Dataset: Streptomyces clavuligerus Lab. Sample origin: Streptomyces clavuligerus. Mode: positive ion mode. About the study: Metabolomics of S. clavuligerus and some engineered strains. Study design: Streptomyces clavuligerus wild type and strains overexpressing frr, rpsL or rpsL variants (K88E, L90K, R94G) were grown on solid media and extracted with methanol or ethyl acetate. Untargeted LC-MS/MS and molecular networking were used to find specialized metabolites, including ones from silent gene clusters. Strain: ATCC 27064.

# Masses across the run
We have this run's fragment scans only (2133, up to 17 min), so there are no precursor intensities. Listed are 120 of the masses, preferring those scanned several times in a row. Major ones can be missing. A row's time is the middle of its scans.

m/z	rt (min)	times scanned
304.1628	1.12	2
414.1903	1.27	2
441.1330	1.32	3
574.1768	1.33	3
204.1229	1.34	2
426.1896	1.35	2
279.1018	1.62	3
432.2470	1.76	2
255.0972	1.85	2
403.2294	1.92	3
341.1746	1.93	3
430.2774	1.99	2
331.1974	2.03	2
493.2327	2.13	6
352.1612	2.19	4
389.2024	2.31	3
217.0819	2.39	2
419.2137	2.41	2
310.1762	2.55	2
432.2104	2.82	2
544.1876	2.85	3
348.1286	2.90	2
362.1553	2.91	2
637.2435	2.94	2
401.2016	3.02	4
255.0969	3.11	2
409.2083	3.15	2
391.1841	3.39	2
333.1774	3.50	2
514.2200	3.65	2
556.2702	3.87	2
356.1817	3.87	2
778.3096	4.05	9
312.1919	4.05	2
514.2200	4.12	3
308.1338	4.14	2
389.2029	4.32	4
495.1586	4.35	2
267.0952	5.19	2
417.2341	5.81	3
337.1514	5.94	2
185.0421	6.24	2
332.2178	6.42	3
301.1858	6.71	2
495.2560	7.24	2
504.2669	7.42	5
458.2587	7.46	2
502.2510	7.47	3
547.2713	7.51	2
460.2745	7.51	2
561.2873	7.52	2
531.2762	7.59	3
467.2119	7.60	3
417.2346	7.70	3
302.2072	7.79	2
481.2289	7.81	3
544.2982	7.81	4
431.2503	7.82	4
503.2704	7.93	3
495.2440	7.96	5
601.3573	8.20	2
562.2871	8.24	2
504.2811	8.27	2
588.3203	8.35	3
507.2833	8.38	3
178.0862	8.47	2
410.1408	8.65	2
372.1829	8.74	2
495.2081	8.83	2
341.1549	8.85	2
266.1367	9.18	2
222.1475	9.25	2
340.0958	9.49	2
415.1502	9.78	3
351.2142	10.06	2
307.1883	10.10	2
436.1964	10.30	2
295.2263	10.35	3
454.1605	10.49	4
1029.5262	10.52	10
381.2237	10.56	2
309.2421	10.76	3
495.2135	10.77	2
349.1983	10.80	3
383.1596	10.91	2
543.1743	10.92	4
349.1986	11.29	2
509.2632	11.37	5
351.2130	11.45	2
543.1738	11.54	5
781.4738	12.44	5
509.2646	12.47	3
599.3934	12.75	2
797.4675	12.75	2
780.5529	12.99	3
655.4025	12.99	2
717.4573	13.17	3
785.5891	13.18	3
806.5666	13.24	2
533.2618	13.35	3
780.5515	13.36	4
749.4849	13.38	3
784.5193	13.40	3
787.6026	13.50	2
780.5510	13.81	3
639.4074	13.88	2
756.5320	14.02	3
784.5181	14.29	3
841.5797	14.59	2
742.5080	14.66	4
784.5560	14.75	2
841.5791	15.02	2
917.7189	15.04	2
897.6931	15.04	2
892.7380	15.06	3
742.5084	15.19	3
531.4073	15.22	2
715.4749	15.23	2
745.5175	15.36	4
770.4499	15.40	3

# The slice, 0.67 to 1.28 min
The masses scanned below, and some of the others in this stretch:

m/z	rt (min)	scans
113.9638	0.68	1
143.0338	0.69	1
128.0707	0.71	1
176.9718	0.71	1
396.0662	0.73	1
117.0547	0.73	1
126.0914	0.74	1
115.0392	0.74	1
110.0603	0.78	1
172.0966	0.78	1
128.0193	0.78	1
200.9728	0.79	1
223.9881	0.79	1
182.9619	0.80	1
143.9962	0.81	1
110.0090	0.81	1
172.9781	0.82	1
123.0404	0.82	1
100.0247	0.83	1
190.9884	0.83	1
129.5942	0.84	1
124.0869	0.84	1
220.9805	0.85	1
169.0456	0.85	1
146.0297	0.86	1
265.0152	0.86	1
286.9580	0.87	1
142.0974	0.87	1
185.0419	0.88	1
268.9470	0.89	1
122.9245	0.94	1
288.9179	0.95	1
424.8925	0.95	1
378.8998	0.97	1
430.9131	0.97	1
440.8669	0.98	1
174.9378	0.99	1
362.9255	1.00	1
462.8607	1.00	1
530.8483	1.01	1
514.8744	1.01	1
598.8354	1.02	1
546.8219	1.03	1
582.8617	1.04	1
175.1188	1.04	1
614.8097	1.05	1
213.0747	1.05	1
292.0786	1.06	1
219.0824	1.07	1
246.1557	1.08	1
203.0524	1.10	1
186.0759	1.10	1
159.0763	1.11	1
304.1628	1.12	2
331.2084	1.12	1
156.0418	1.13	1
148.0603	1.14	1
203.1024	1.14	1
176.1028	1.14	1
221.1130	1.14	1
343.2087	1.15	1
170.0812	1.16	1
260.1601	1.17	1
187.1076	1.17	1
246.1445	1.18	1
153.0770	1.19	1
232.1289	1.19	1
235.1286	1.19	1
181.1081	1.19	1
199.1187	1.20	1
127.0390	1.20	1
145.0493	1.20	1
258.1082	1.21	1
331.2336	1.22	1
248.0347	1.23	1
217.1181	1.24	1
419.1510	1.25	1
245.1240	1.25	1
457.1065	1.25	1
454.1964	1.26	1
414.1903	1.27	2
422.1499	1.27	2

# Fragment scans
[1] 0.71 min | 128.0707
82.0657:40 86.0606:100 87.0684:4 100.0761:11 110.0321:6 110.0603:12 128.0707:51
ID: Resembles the [M+H-H2O]+ spectrum of 5-aminolevulinic acid (NCC(=O)CCC(=O)O, m/z 114.0550); the precursor differs by +CH2. Ion formula C6H10NO2+. The link is tentative.
Peak formulas, by exact mass:
82.0657 = C5H8N+ (CH2O2 lost)
86.0606 = C4H8NO+ (C2H2O lost)
100.0761 = C5H10NO+ (CO lost)
110.0603 = C6H8NO+ (H2O lost)
128.0707 = C6H10NO2+ precursor

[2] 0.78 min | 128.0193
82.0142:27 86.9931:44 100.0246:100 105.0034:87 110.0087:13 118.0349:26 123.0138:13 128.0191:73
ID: Reads as magnesium adduct ion (MgC3H6NO3+). (p = 0.73)

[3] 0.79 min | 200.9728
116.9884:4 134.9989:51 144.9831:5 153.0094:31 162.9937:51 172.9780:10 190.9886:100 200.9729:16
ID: Reads as calcium adduct ion (CaC8H3NO3+). (p = 0.88)

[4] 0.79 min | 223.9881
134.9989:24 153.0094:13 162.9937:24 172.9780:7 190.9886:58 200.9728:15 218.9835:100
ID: Reads as inorganic or metal-containing ion. (p = 0.80)

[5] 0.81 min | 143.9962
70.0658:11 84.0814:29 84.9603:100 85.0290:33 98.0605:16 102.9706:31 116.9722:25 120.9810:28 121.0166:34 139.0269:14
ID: No confident match or formula.

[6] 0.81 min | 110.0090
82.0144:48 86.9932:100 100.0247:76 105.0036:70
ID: Reads as magnesium adduct ion (MgC3H4NO2+). (p = 0.96)

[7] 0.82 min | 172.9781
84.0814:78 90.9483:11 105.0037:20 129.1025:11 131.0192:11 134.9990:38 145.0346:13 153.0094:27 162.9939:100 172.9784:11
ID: No annotation.

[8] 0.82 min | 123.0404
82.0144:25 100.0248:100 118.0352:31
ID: Reads as magnesium adduct ion (MgC4H7N2O+). (p = 0.89)

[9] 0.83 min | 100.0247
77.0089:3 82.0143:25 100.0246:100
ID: Reads as magnesium adduct ion (MgC2H6NO2+). (p = 0.55)

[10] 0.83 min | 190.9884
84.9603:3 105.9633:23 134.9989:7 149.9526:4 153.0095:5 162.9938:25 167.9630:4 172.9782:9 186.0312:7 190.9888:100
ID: Precursor loses H2O to 172.9782, CO to 162.9938.

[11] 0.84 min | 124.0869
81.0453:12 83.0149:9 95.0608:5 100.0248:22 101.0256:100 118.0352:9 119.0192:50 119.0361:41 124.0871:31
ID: The ion is C6H10N3+. Another ion of the same compound would help confirm this. Much of the strong signal is not assigned to this ion.

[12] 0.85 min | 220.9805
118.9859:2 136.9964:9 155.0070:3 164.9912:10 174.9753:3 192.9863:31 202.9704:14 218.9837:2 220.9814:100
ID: Reads as inorganic or metal-containing ion. (p = 0.80)

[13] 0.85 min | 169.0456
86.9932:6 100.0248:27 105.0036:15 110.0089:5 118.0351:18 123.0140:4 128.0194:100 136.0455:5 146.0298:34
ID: Reads as magnesium adduct ion (MgC5H9N2O3+). (p = 0.93)

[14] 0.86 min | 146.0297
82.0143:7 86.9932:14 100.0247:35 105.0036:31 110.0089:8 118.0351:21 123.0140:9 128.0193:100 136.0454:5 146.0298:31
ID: Reads as magnesium adduct ion (MgC3H8NO4+). (p = 0.95)

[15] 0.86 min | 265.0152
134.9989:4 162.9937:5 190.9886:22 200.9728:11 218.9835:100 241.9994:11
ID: Reads as metal adduct ion. (p = 0.66)

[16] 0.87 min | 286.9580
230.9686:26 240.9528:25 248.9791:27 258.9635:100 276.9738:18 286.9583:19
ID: Reads as inorganic or metal-containing ion. (p = 0.80)

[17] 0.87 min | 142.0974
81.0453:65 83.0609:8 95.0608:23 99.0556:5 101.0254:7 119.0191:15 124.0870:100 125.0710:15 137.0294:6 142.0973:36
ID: C6H11N3O, seen as [M+H]+. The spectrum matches Histidinol, NC(CO)Cc1cnc[nH]1 (MSI level 2). Belongs to Organic nitrogen compounds > Organonitrogen compounds.
Peak formulas, by exact mass:
81.0453 = C4H5N2+ (piece *Cc1cnc[nH]1)
83.0609 = C4H7N2+ (piece *Cc1cnc[nH]1)
95.0608 = C5H7N2+ (CH5NO lost)
99.0556 = C4H7N2O+ (C2H5N lost)
124.0870 = C6H10N3+ (H2O lost)
125.0710 = C6H9N2O+ (NH3 lost)
142.0973 = C6H12N3O+ precursor

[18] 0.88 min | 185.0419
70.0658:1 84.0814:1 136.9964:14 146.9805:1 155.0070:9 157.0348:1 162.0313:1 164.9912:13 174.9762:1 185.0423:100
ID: Unassigned.

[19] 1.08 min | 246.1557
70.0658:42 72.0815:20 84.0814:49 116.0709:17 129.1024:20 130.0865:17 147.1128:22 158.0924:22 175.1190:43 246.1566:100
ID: Likely formula C9H19N5O3 ([M+H]+, ion C9H20N5O3+). (p = 0.98). Likely class: Carboxylic acids and derivatives.
Candidates for C9H19N5O3 [M+H]+, with the chance of each:
22% alanylarginine, CC(N)C(=O)NC(CCCN=C(N)N)C(=O)O
13% Arginylalanine, CC(NC(=O)C(N)CCCNC(=N)N)C(=O)O
65% none of these
Peak formulas, by exact mass:
70.0658 = C4H8N+
72.0815 = C4H10N+
84.0814 = C5H10N+
116.0709 = C5H10NO2+
129.1024 = C6H13N2O+
130.0865 = C6H12NO2+
147.1128 = C6H15N2O2+ (C3H5N3O lost)
158.0924 = C6H12N3O2+ (C3H8N2O lost)
175.1190 = C6H15N4O2+ (C3H5NO lost)
246.1566 = C9H20N5O3+ precursor

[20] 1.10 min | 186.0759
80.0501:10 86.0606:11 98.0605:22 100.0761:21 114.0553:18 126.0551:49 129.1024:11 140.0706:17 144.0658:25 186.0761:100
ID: The ion is C8H12NO4+. (p = 0.99).
Peak formulas, by exact mass:
80.0501 = C5H6N+
86.0606 = C4H8NO+
98.0605 = C5H8NO+ (C3H4O3 lost)
100.0761 = C5H10NO+ (C3H2O3 lost)
114.0553 = C5H8NO2+ (C3H4O2 lost)
126.0551 = C6H8NO2+ (C2H4O2 lost)
140.0706 = C7H10NO2+ (CH2O2 lost)
144.0658 = C6H10NO3+ (C2H2O lost)
186.0761 = C8H12NO4+ precursor

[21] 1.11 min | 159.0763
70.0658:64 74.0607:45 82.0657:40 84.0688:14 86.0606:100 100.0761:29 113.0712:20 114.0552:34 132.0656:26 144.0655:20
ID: The ion is C6H11N2O3+. (p = 0.95).
Peak formulas, by exact mass:
70.0658 = C4H8N+ (C2H3NO3 lost)
74.0607 = C3H8NO+ (C3H3NO2 lost)
82.0657 = C5H8N+ (CH3NO3 lost)
86.0606 = C4H8NO+ (C2H3NO2 lost)
100.0761 = C5H10NO+ (CHNO2 lost)
113.0712 = C5H9N2O+ (CH2O2 lost)
114.0552 = C5H8NO2+ (CH3NO lost)
132.0656 = C5H10NO3+ (HCN lost)

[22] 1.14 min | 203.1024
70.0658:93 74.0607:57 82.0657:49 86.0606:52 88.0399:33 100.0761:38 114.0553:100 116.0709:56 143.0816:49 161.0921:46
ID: The ion is C8H15N2O4+. (p = 0.99).
Peak formulas, by exact mass:
70.0658 = C4H8N+
74.0607 = C3H8NO+
82.0657 = C5H8N+
86.0606 = C4H8NO+
88.0399 = C3H6NO2+
100.0761 = C5H10NO+
114.0553 = C5H8NO2+ (C3H7NO2 lost)
116.0709 = C5H10NO2+ (C3H5NO2 lost)
143.0816 = C6H11N2O2+ (C2H4O2 lost)
161.0921 = C6H13N2O3+ (C2H2O lost)

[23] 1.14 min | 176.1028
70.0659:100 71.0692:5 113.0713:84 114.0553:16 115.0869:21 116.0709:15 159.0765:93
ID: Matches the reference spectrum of Citrulline. Formula C6H13N3O3, ion [M+H]+, structure NC(=O)NCCCC(N)C(=O)O. Regioisomers cannot be ruled out by MS2. Compound class: Organic acids and derivatives > Carboxylic acids and derivatives.
Peak formulas, by exact mass:
70.0659 = C4H8N+
113.0713 = C5H9N2O+ (CH5NO2 lost)
114.0553 = C5H8NO2+ (CH6N2O lost)
115.0869 = C5H11N2O+ (CH3NO2 lost)
116.0709 = C5H10NO2+ (piece *CCCC(N)C(=O)O)
159.0765 = C6H11N2O3+ (NH3 lost)

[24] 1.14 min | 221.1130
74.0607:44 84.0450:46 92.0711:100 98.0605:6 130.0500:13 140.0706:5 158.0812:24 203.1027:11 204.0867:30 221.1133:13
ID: Likely formula C8H16N2O5 ([M+H]+, ion C8H17N2O5+). (p = 0.98). Likely class: Carboxylic acids and derivatives.
Candidates for C8H16N2O5 [M+H]+, with the chance of each:
14% CC(NC(=O)CCC(N)C(=O)O)C(O)O (in silico)
7% NC(CCC(=O)NC(CO)CO)C(=O)O (in silico)
79% none of these
Peak formulas, by exact mass:
74.0607 = C3H8NO+
84.0450 = C4H6NO+
92.0711 = C3H10NO2+
98.0605 = C5H8NO+
130.0500 = C5H8NO3+ (C3H9NO2 lost)
140.0706 = C7H10NO2+
158.0812 = C7H12NO3+ (CH5NO2 lost)
203.1027 = C8H15N2O4+ (H2O lost)
204.0867 = C8H14NO5+ (NH3 lost)
221.1133 = C8H17N2O5+ precursor

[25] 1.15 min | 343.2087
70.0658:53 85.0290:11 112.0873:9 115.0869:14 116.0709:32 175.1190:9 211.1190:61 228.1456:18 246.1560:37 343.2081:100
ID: Likely formula C14H26N6O4 ([M+H]+, ion C14H27N6O4+). (p = 0.99). Likely class: Polypeptides.
Candidates for C14H26N6O4 [M+H]+, with the chance of each:
44% Ala-Arg-Pro, CC(N)C(=O)NC(CCCN=C(N)N)C(=O)N1CCCC1C(=O)O
56% none of these
Peak formulas, by exact mass:
70.0658 = C4H8N+
85.0290 = C4H5O2+
112.0873 = C5H10N3+
115.0869 = C5H11N2O+
116.0709 = C5H10NO2+
175.1190 = C6H15N4O2+
211.1190 = C9H15N4O2+
228.1456 = C9H18N5O2+
246.1560 = C9H20N5O3+ (C5H7NO lost)
343.2081 = C14H27N6O4+ precursor

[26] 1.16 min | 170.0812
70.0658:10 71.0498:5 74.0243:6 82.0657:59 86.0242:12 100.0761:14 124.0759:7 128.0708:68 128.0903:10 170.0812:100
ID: The ion is C8H12NO3+. (p = 0.99). Likely class: Carboxylic acids and derivatives.
Peak formulas, by exact mass:
70.0658 = C4H8N+
71.0498 = C4H7O+ (C4H5NO2 lost)
74.0243 = C2H4NO2+ (C6H8O lost)
82.0657 = C5H8N+ (C3H4O3 lost)
86.0242 = C3H4NO2+ (C5H8O lost)
100.0761 = C5H10NO+ (C3H2O2 lost)
124.0759 = C7H10NO+ (CH2O2 lost)
128.0708 = C6H10NO2+ (C2H2O lost)
170.0812 = C8H12NO3+ precursor

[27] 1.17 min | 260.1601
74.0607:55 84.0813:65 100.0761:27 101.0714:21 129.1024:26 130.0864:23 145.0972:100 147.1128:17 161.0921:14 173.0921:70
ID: Likely formula C11H21N3O4 ([M+H]+, ion C11H22N3O4+). (p = 0.92).
Peak formulas, by exact mass:
74.0607 = C3H8NO+
84.0813 = C5H10N+
100.0761 = C5H10NO+
101.0714 = C4H9N2O+
129.1024 = C6H13N2O+
130.0864 = C6H12NO2+
145.0972 = C6H13N2O2+
147.1128 = C6H15N2O2+
161.0921 = C6H13N2O3+ (C5H9NO lost)
173.0921 = C7H13N2O3+ (C4H9NO lost)

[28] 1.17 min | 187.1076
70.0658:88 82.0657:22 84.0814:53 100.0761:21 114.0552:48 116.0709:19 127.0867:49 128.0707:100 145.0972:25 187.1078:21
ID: The ion is C8H15N2O3+. (p = 0.99). Likely class: Carboxylic acids and derivatives. Possibly formed in the source.
Peak formulas, by exact mass:
70.0658 = C4H8N+
82.0657 = C5H8N+
84.0814 = C5H10N+
100.0761 = C5H10NO+ (C3H5NO2 lost)
114.0552 = C5H8NO2+ (C3H7NO lost)
116.0709 = C5H10NO2+ (C3H5NO lost)
127.0867 = C6H11N2O+ (C2H4O2 lost)
128.0707 = C6H10NO2+ (C2H5NO lost)
145.0972 = C6H13N2O2+ (C2H2O lost)
187.1078 = C8H15N2O3+ precursor

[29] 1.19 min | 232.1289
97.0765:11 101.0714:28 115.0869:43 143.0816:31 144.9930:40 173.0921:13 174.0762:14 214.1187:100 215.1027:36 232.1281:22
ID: Likely formula C9H17N3O4 ([M+H]+, ion C9H18N3O4+). (p = 0.97). Likely class: Carboxylic acids and derivatives.
Peak formulas, by exact mass:
97.0765 = C5H9N2+
101.0714 = C4H9N2O+
115.0869 = C5H11N2O+
143.0816 = C6H11N2O2+ (C3H7NO2 lost)
173.0921 = C7H13N2O3+ (C2H5NO lost)
174.0762 = C7H12NO4+ (C2H6N2 lost)
214.1187 = C9H16N3O3+ (H2O lost)
215.1027 = C9H15N2O4+ (NH3 lost)
232.1281 = C9H18N3O4+ precursor

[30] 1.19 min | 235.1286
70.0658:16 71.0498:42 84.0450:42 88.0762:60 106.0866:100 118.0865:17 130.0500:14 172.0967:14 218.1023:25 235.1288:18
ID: Likely formula C9H18N2O5 ([M+H]+, ion C9H19N2O5+). (p = 1.00). Likely class: Carboxylic acids and derivatives.
Peak formulas, by exact mass:
70.0658 = C4H8N+
71.0498 = C4H7O+
84.0450 = C4H6NO+
88.0762 = C4H10NO+
106.0866 = C4H12NO2+
118.0865 = C5H12NO2+
130.0500 = C5H8NO3+
172.0967 = C8H14NO3+ (CH5NO2 lost)
218.1023 = C9H16NO5+ (NH3 lost)
235.1288 = C9H19N2O5+ precursor

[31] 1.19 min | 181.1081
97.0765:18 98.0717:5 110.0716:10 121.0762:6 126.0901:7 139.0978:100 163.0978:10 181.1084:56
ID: The ion is C8H13N4O+. (p = 1.00).
Peak formulas, by exact mass:
97.0765 = C5H9N2+ (C3H4N2O lost)
98.0717 = C4H8N3+ (C4H5NO lost)
110.0716 = C5H8N3+ (C3H5NO lost)
121.0762 = C7H9N2+ (CH4N2O lost)
139.0978 = C6H11N4+ (C2H2O lost)
163.0978 = C8H11N4+ (H2O lost)
181.1084 = C8H13N4O+ precursor

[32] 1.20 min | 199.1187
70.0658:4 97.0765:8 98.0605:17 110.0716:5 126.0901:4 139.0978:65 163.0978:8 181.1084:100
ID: Likely formula C8H14N4O2 ([M+H]+, ion C8H15N4O2+). (p = 0.88).
Peak formulas, by exact mass:
70.0658 = C4H8N+
97.0765 = C5H9N2+
98.0605 = C5H8NO+
110.0716 = C5H8N3+ (C3H7NO2 lost)
139.0978 = C6H11N4+ (C2H4O2 lost)
163.0978 = C8H11N4+ (2 H2O lost)
181.1084 = C8H13N4O+ (H2O lost)

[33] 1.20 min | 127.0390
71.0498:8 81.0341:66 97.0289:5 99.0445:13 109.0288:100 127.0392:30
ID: The ion is C6H7O3+. (p = 1.00).
Peak formulas, by exact mass:
71.0498 = C4H7O+ (C2O2 lost)
81.0341 = C5H5O+ (CH2O2 lost)
97.0289 = C5H5O2+ (CH2O lost)
99.0445 = C5H7O2+ (CO lost)
109.0288 = C6H5O2+ (H2O lost)
127.0392 = C6H7O3+ precursor

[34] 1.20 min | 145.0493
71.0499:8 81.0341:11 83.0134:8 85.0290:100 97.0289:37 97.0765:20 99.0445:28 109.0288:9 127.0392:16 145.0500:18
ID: The ion is C6H9O4+. (p = 1.00).
Peak formulas, by exact mass:
71.0499 = C4H7O+ (C2H2O3 lost)
81.0341 = C5H5O+ (CH2O2 + H2O lost)
83.0134 = C4H3O2+ (C2H6O2 lost)
85.0290 = C4H5O2+ (C2H4O2 lost)
97.0289 = C5H5O2+ (CH4O2 lost)
99.0445 = C5H7O2+ (CH2O2 lost)
109.0288 = C6H5O2+ (2 H2O lost)
127.0392 = C6H7O3+ (H2O lost)
145.0500 = C6H9O4+ precursor

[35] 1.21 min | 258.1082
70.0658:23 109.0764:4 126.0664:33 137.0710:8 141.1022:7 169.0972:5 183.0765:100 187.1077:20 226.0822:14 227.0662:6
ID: Formula only (level 4): C10H15N3O5, [M+H]+.
Peak formulas, by exact mass:
70.0658 = C4H8N+
109.0764 = C6H9N2+
126.0664 = C5H8N3O+
137.0710 = C7H9N2O+
141.1022 = C7H13N2O+
169.0972 = C8H13N2O2+ (C2H3NO3 lost)
183.0765 = C8H11N2O3+ (C2H5NO2 lost)
187.1077 = C8H15N2O3+ (C2HNO2 lost)
226.0822 = C9H12N3O4+ (CH4O lost)
227.0662 = C9H11N2O5+ (CH5N lost)

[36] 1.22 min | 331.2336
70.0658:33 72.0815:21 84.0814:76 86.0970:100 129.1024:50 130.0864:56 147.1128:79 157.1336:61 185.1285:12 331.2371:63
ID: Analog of isoleucylisoleucyllysine (CCC(C)C(N)C(=O)NC(C(=O)NC(CCCCN)C(=O)O)C(C)CC); mass difference -42.0470, -C3H6. So [M+H]+ of C15H30N4O4. Treat the relationship as a lead only.
Peak formulas, by exact mass:
70.0658 = C4H8N+
72.0815 = C4H10N+
84.0814 = C5H10N+
86.0970 = C5H12N+
129.1024 = C6H13N2O+
130.0864 = C6H12NO2+
147.1128 = C6H15N2O2+
157.1336 = C8H17N2O+
185.1285 = C9H17N2O2+
331.2371 = C15H31N4O4+ precursor

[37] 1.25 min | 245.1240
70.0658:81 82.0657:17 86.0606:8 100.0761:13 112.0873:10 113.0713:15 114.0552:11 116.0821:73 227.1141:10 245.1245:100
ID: The ion is C9H17N4O4+. (p = 0.99).
Candidates for C9H16N4O4 [M+H]+, with the chance of each:
11% N=C(N)NCCC(O)C(C(=O)O)N1CCC1=O
89% none of these
Peak formulas, by exact mass:
70.0658 = C4H8N+
82.0657 = C5H8N+
86.0606 = C4H8NO+
100.0761 = C5H10NO+
112.0873 = C5H10N3+
113.0713 = C5H9N2O+
114.0552 = C5H8NO2+
116.0821 = C4H10N3O+
227.1141 = C9H15N4O3+ (H2O lost)
245.1245 = C9H17N4O4+ precursor

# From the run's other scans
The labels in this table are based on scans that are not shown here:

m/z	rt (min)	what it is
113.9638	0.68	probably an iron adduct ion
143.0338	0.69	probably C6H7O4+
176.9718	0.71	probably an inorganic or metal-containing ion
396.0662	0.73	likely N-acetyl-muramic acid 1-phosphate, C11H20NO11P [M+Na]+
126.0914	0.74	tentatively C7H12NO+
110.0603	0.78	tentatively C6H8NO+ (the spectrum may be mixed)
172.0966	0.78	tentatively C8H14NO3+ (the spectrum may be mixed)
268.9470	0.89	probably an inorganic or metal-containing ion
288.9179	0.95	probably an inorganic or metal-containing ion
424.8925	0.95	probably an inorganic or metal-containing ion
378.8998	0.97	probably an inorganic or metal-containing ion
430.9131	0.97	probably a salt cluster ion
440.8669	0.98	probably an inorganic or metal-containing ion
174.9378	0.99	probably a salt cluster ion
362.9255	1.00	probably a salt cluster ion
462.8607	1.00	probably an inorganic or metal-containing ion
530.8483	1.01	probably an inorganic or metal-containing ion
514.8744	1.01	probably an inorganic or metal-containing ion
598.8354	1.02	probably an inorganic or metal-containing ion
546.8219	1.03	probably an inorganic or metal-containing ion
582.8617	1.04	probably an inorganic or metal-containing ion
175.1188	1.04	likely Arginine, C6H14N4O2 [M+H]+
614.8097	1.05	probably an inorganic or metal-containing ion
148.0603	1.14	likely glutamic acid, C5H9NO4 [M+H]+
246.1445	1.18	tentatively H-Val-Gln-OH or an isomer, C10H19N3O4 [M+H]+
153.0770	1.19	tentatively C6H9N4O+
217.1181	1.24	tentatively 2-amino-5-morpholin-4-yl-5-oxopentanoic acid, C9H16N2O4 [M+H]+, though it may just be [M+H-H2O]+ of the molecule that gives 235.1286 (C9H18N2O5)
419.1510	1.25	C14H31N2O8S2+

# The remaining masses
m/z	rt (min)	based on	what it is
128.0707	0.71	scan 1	C6H10NO2+
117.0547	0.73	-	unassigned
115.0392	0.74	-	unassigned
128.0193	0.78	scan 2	probably a magnesium adduct ion
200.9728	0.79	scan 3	probably a calcium adduct ion
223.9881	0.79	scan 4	probably an inorganic or metal-containing ion
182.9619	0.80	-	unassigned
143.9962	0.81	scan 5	unassigned
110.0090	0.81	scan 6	probably a magnesium adduct ion
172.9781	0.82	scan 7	unassigned
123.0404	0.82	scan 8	probably a magnesium adduct ion
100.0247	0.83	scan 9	probably a magnesium adduct ion
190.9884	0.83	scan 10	unassigned
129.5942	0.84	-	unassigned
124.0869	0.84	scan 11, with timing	probably [M+H-H2O]+ of the molecule that gives 142.0974 (putatively Histidinol)
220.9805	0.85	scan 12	probably an inorganic or metal-containing ion
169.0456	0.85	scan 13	probably a magnesium adduct ion
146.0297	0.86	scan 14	probably a magnesium adduct ion
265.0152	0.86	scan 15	probably a metal adduct ion
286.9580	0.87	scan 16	probably an inorganic or metal-containing ion
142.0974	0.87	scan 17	putatively Histidinol, C6H11N3O [M+H]+
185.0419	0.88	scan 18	unassigned
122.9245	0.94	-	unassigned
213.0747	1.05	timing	probably [M+K]+ of the molecule that gives 175.1188 (likely Arginine)
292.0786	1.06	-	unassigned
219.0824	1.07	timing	probably [M+2Na-H]+ of the molecule that gives 175.1188 (likely Arginine)
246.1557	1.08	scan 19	probably C9H19N5O3 [M+H]+
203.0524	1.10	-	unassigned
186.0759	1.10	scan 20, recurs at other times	C8H12NO4+ (perhaps background, or a peak's tail)
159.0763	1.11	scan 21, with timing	probably [M+H-NH3]+ of the molecule that gives 176.1028 (putatively Citrulline)
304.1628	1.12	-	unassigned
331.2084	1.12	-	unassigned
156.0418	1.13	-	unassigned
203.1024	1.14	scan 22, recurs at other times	C8H15N2O4+ (perhaps background, or a peak's tail)
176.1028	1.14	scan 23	putatively Citrulline, C6H13N3O3 [M+H]+
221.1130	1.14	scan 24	probably C8H16N2O5 [M+H]+
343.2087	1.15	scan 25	probably C14H26N6O4 [M+H]+
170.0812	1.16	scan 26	C8H12NO3+
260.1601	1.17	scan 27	probably C11H21N3O4 [M+H]+
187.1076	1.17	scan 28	C8H15N2O3+
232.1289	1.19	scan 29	probably C9H17N3O4 [M+H]+
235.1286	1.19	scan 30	probably C9H18N2O5 [M+H]+
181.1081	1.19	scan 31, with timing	probably [M+H-H2O]+ of the molecule that gives 199.1187 (C8H14N4O2)
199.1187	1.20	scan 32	probably C8H14N4O2 [M+H]+
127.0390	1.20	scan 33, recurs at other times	C6H7O3+ (perhaps background, or a peak's tail)
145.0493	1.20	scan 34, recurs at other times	C6H9O4+ (perhaps background, or a peak's tail)
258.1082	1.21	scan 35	probably C10H15N3O5 [M+H]+
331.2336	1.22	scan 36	probably C15H30N4O4 [M+H]+
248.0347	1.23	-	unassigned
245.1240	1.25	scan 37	C9H17N4O4+
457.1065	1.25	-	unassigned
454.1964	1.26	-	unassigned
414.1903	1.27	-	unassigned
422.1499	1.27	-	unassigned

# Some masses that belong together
- At 0.87 min, 2 masses probably come from one molecule, putatively Histidinol (C6H11N3O): 142.0974 [M+H]+ and 124.0869 [M+H-H2O]+.
- At 1.04 min, 3 masses probably come from one molecule, likely Arginine (C6H14N4O2): 175.1188 [M+H]+, 213.0747 [M+K]+ and 219.0824 [M+2Na-H]+.
- At 1.14 min, 2 masses probably come from one molecule, putatively Citrulline (C6H13N3O3): 176.1028 [M+H]+ and 159.0763 [M+H-NH3]+.
- At 1.20 min, 2 masses probably come from one molecule, C8H14N4O2: 199.1187 [M+H]+ and 181.1081 [M+H-H2O]+.